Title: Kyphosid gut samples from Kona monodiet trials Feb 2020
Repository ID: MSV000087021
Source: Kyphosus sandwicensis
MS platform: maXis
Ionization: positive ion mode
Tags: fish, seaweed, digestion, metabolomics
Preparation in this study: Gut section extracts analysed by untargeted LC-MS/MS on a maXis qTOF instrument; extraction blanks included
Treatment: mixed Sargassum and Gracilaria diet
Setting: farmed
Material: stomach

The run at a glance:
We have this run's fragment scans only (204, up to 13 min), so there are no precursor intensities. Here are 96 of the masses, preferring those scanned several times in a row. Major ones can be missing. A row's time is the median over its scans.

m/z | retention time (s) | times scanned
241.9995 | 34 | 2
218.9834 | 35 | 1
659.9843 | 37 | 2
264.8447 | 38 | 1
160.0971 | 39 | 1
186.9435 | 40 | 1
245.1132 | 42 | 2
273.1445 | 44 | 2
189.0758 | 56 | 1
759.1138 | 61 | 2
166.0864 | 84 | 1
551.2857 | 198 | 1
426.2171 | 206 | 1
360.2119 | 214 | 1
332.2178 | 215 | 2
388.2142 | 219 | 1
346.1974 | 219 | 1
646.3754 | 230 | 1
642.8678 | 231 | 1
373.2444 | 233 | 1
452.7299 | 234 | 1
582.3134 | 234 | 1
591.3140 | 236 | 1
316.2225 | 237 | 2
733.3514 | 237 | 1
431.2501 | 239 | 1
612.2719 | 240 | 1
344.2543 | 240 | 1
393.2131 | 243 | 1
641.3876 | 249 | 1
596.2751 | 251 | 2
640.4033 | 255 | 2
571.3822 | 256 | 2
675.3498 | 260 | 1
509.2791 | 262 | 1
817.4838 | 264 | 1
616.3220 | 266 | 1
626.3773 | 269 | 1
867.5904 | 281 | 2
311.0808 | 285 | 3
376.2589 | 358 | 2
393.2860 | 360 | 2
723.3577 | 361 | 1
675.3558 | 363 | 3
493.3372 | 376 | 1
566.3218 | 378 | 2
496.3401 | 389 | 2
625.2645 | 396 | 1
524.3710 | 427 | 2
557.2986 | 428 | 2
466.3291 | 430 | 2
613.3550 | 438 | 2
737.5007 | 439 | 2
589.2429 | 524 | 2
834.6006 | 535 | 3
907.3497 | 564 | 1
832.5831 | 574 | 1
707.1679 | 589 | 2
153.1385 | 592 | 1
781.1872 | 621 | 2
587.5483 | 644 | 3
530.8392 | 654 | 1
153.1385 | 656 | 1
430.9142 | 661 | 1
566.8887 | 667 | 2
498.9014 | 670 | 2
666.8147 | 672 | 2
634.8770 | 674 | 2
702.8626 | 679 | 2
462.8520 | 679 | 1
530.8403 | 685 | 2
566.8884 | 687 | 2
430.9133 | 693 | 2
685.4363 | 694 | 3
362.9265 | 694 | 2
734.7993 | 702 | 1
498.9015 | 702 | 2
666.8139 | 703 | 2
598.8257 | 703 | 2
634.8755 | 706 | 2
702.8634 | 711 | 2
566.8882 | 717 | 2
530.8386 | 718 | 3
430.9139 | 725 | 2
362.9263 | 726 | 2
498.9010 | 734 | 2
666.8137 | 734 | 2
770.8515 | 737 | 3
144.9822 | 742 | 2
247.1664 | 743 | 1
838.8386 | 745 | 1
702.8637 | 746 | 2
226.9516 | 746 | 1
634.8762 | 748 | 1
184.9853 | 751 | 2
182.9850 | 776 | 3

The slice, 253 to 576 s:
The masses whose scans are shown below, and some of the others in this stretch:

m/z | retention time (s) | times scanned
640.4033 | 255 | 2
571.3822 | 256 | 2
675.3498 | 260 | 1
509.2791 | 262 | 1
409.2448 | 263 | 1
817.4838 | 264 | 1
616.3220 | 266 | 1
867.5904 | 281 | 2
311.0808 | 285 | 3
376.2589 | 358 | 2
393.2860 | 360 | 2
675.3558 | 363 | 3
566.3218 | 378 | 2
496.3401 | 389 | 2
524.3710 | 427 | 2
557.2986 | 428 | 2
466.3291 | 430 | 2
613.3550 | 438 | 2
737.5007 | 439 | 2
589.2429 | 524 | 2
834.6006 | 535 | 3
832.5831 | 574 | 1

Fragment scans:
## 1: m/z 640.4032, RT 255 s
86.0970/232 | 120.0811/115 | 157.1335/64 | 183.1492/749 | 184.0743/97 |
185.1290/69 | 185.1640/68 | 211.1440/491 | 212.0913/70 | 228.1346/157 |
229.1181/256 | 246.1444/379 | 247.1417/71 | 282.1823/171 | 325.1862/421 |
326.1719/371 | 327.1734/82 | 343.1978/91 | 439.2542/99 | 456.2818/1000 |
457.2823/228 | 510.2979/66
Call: C30H54N7O8+; most likely C30H53N7O8 as [M+H]+. No structure assigned. Confidence 0.96.
Peak assignments: 86.0970 C5H12N+; 120.0811 C8H10N+; 157.1335 C8H17N2O+; 183.1492 C10H19N2O+; 185.1290 C9H17N2O2+; 185.1640 C10H21N2O+; 211.1440 C11H19N2O2+; 212.0913 C10H14NO4+; 228.1346 C10H18N3O3+; 229.1181 C10H17N2O4+; 246.1444 C10H20N3O4+; 282.1823 C14H24N3O3+; 343.1978 C15H27N4O5+; 439.2542 C21H35N4O6+; 456.2818 C21H38N5O6+ loss of C9H16N2O2

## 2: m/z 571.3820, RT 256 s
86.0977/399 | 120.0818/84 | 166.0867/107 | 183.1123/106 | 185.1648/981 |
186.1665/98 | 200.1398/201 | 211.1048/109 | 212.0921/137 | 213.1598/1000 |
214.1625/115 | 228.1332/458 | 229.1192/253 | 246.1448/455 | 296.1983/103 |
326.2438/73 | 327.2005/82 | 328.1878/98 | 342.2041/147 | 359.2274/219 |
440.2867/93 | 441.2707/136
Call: C27H51N6O7+; most likely C27H50N6O7 as [M+H]+. No structure assigned. Confidence 0.98.
Peak assignments: 166.0867 C9H12NO2+; 183.1123 C9H15N2O2+; 185.1648 C10H21N2O+; 200.1398 C9H18N3O2+; 213.1598 C11H21N2O2+; 246.1448 C10H20N3O4+; 326.2438 C17H32N3O3+; 328.1878 C15H26N3O5+; 359.2274 C16H31N4O5+; 440.2867 C21H38N5O5+ loss of C6H13NO2; 441.2707 C21H37N4O6+ loss of C6H14N2O

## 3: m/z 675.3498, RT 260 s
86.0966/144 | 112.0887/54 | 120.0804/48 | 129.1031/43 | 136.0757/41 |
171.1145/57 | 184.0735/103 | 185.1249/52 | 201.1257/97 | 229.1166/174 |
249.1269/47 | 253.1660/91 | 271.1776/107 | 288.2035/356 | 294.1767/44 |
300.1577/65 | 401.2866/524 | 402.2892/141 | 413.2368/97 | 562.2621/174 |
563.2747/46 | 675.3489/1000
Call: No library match. Formula: undetermined. Low-mass fragments fit 129.1031 C6H13N2O+, 120.0804 C8H10N+, 86.0966 C5H12N+.

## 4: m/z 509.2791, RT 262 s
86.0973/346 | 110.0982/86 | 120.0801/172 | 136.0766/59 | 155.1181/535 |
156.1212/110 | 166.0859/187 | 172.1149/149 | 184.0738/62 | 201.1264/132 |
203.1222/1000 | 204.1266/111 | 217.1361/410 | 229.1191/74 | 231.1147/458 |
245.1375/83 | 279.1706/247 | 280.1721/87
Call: C25H41N4O5S+; most likely C25H40N4O5S as [M+H]+. No structure assigned. Confidence 0.97.
Peak assignments: 86.0973 C5H12N+; 120.0801 C8H10N+; 136.0766 C8H10NO+; 155.1181 C8H15N2O+; 166.0859 C9H12NO2+; 172.1149 C9H18NS+; 203.1222 C9H19N2OS+; 217.1361 C10H21N2OS+; 229.1191 C10H17N2O4+; 245.1375 C12H21O5+; 279.1706 C15H23N2O3+

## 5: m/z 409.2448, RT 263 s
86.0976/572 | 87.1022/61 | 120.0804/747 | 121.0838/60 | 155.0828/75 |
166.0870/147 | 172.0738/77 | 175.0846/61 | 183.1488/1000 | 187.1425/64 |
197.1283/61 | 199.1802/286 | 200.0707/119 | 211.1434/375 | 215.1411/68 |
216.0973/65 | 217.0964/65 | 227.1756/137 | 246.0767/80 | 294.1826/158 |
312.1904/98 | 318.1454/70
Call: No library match. Formula: undetermined. Low-mass fragments fit 166.0870 C9H12NO2+, 120.0804 C8H10N+. Possible markers: 120.0804 (phenylalanine immonium).

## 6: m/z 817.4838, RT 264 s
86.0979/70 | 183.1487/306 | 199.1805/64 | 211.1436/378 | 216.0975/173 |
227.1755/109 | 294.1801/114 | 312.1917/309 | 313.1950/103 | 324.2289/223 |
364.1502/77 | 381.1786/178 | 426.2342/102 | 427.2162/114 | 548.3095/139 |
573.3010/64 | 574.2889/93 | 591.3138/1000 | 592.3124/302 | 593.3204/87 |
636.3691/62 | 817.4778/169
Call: C40H65N8O10+; most likely C40H64N8O10 as [M+H]+. No structure assigned. Confidence 0.82.
Peak assignments: 183.1487 C10H19N2O+; 199.1805 C11H23N2O+; 211.1436 C11H19N2O2+; 216.0975 C8H14N3O4+; 227.1755 C12H23N2O2+; 324.2289 C17H30N3O3+; 574.2889 C28H40N5O8+; 636.3691 C30H50N7O8+ loss of C10H15NO2; 817.4778 C40H65N8O10+ precursor

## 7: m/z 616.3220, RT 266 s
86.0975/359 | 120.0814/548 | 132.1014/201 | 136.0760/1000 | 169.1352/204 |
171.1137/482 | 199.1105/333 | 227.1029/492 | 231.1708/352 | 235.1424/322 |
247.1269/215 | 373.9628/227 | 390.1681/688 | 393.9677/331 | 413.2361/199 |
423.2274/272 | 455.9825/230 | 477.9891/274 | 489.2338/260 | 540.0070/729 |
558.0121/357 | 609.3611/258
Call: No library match. Formula: undetermined. Low-mass fragments fit 136.0760 C8H10NO+, 120.0814 C8H10N+. Possible markers: 136.0760 (tyrosine immonium), 120.0814 (phenylalanine immonium).

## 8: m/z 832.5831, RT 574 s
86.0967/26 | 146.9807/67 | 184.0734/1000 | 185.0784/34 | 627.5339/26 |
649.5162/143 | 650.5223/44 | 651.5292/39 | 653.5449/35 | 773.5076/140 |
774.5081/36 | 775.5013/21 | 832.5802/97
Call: Best ion formula, uncertain: C46H84NNaO8P+. Confidence 0.61. Likely class: Glycerophospholipids.
Peak assignments: 773.5076 C43H75NaO8P+ loss of C3H9N; 832.5802 C46H84NNaO8P+ precursor

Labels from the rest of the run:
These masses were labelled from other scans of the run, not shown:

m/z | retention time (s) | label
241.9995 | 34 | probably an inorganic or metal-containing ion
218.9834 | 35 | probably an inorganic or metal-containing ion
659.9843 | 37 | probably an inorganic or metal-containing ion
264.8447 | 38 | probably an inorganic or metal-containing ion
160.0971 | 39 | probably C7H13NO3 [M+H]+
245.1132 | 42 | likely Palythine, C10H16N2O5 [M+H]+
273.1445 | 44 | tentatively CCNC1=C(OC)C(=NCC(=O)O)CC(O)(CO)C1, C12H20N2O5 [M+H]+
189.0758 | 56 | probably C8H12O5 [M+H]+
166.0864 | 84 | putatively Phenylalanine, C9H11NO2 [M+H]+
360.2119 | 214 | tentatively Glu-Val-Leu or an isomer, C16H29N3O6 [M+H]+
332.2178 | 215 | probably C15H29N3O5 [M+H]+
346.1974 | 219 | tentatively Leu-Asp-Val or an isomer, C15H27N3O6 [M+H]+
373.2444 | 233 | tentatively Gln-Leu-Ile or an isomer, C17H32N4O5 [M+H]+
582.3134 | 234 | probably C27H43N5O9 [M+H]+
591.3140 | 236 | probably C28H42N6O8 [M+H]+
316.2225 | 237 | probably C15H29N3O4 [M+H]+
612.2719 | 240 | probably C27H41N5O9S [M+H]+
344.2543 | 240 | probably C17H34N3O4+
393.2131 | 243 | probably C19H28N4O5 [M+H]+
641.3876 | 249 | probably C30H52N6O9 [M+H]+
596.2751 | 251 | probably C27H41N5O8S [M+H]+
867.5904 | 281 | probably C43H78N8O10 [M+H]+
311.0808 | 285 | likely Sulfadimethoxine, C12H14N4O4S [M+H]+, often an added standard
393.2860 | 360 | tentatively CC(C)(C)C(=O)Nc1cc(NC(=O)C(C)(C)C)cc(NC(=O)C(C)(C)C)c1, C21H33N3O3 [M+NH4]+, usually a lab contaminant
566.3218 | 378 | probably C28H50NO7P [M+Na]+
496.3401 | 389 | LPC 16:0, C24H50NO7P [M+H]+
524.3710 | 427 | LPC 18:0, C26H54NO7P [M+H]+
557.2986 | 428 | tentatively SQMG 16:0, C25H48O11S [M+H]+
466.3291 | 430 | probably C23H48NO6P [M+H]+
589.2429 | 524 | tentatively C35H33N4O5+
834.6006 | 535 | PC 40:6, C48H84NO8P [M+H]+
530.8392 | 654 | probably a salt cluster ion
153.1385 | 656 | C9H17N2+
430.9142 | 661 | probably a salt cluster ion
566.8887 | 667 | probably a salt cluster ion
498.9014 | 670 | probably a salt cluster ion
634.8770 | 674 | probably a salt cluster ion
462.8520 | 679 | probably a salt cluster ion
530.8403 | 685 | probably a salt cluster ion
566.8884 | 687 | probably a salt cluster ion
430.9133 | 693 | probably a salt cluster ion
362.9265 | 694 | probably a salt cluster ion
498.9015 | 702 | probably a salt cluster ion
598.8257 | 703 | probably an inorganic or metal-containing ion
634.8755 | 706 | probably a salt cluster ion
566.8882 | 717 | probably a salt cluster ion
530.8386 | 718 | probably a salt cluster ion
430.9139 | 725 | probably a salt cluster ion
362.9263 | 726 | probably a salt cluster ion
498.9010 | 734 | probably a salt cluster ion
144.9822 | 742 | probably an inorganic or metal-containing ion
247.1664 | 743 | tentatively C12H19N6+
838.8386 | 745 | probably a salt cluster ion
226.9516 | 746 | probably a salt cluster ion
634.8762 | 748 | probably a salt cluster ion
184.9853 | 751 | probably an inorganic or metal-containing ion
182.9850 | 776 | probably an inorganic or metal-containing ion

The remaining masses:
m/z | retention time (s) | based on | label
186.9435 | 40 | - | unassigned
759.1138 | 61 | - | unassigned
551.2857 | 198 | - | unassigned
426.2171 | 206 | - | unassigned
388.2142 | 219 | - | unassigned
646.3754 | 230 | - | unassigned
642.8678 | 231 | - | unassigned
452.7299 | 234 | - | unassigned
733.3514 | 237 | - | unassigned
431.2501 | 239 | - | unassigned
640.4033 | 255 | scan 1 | probably C30H53N7O8 [M+H]+
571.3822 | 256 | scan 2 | probably C27H50N6O7 [M+H]+
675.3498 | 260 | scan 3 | unassigned
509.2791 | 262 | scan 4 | probably C25H40N4O5S [M+H]+
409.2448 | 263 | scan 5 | unassigned
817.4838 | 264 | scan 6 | probably C40H64N8O10 [M+H]+
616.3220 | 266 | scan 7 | unassigned
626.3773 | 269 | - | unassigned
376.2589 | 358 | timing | probably [M+H]+ of the molecule that gives 393.2860 (C21H33N3O3), usually a lab contaminant
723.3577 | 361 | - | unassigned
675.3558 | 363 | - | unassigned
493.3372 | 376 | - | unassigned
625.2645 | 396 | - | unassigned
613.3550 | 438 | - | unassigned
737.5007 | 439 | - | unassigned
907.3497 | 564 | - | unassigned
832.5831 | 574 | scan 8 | tentatively C46H84NNaO8P+
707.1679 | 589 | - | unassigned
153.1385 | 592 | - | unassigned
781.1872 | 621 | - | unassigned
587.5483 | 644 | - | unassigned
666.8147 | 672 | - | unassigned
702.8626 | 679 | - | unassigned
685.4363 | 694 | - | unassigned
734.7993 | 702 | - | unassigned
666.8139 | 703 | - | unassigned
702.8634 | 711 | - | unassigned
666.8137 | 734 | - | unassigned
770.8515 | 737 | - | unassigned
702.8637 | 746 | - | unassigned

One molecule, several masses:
- At 360 s, 2 masses probably come from one molecule, tentatively CC(C)(C)C(=O)Nc1cc(NC(=O)C(C)(C)C)cc(NC(=O)C(C)(C)C)c1 (C21H33N3O3), usually a lab contaminant: 393.2860 [M+NH4]+ and 376.2589 [M+H]+.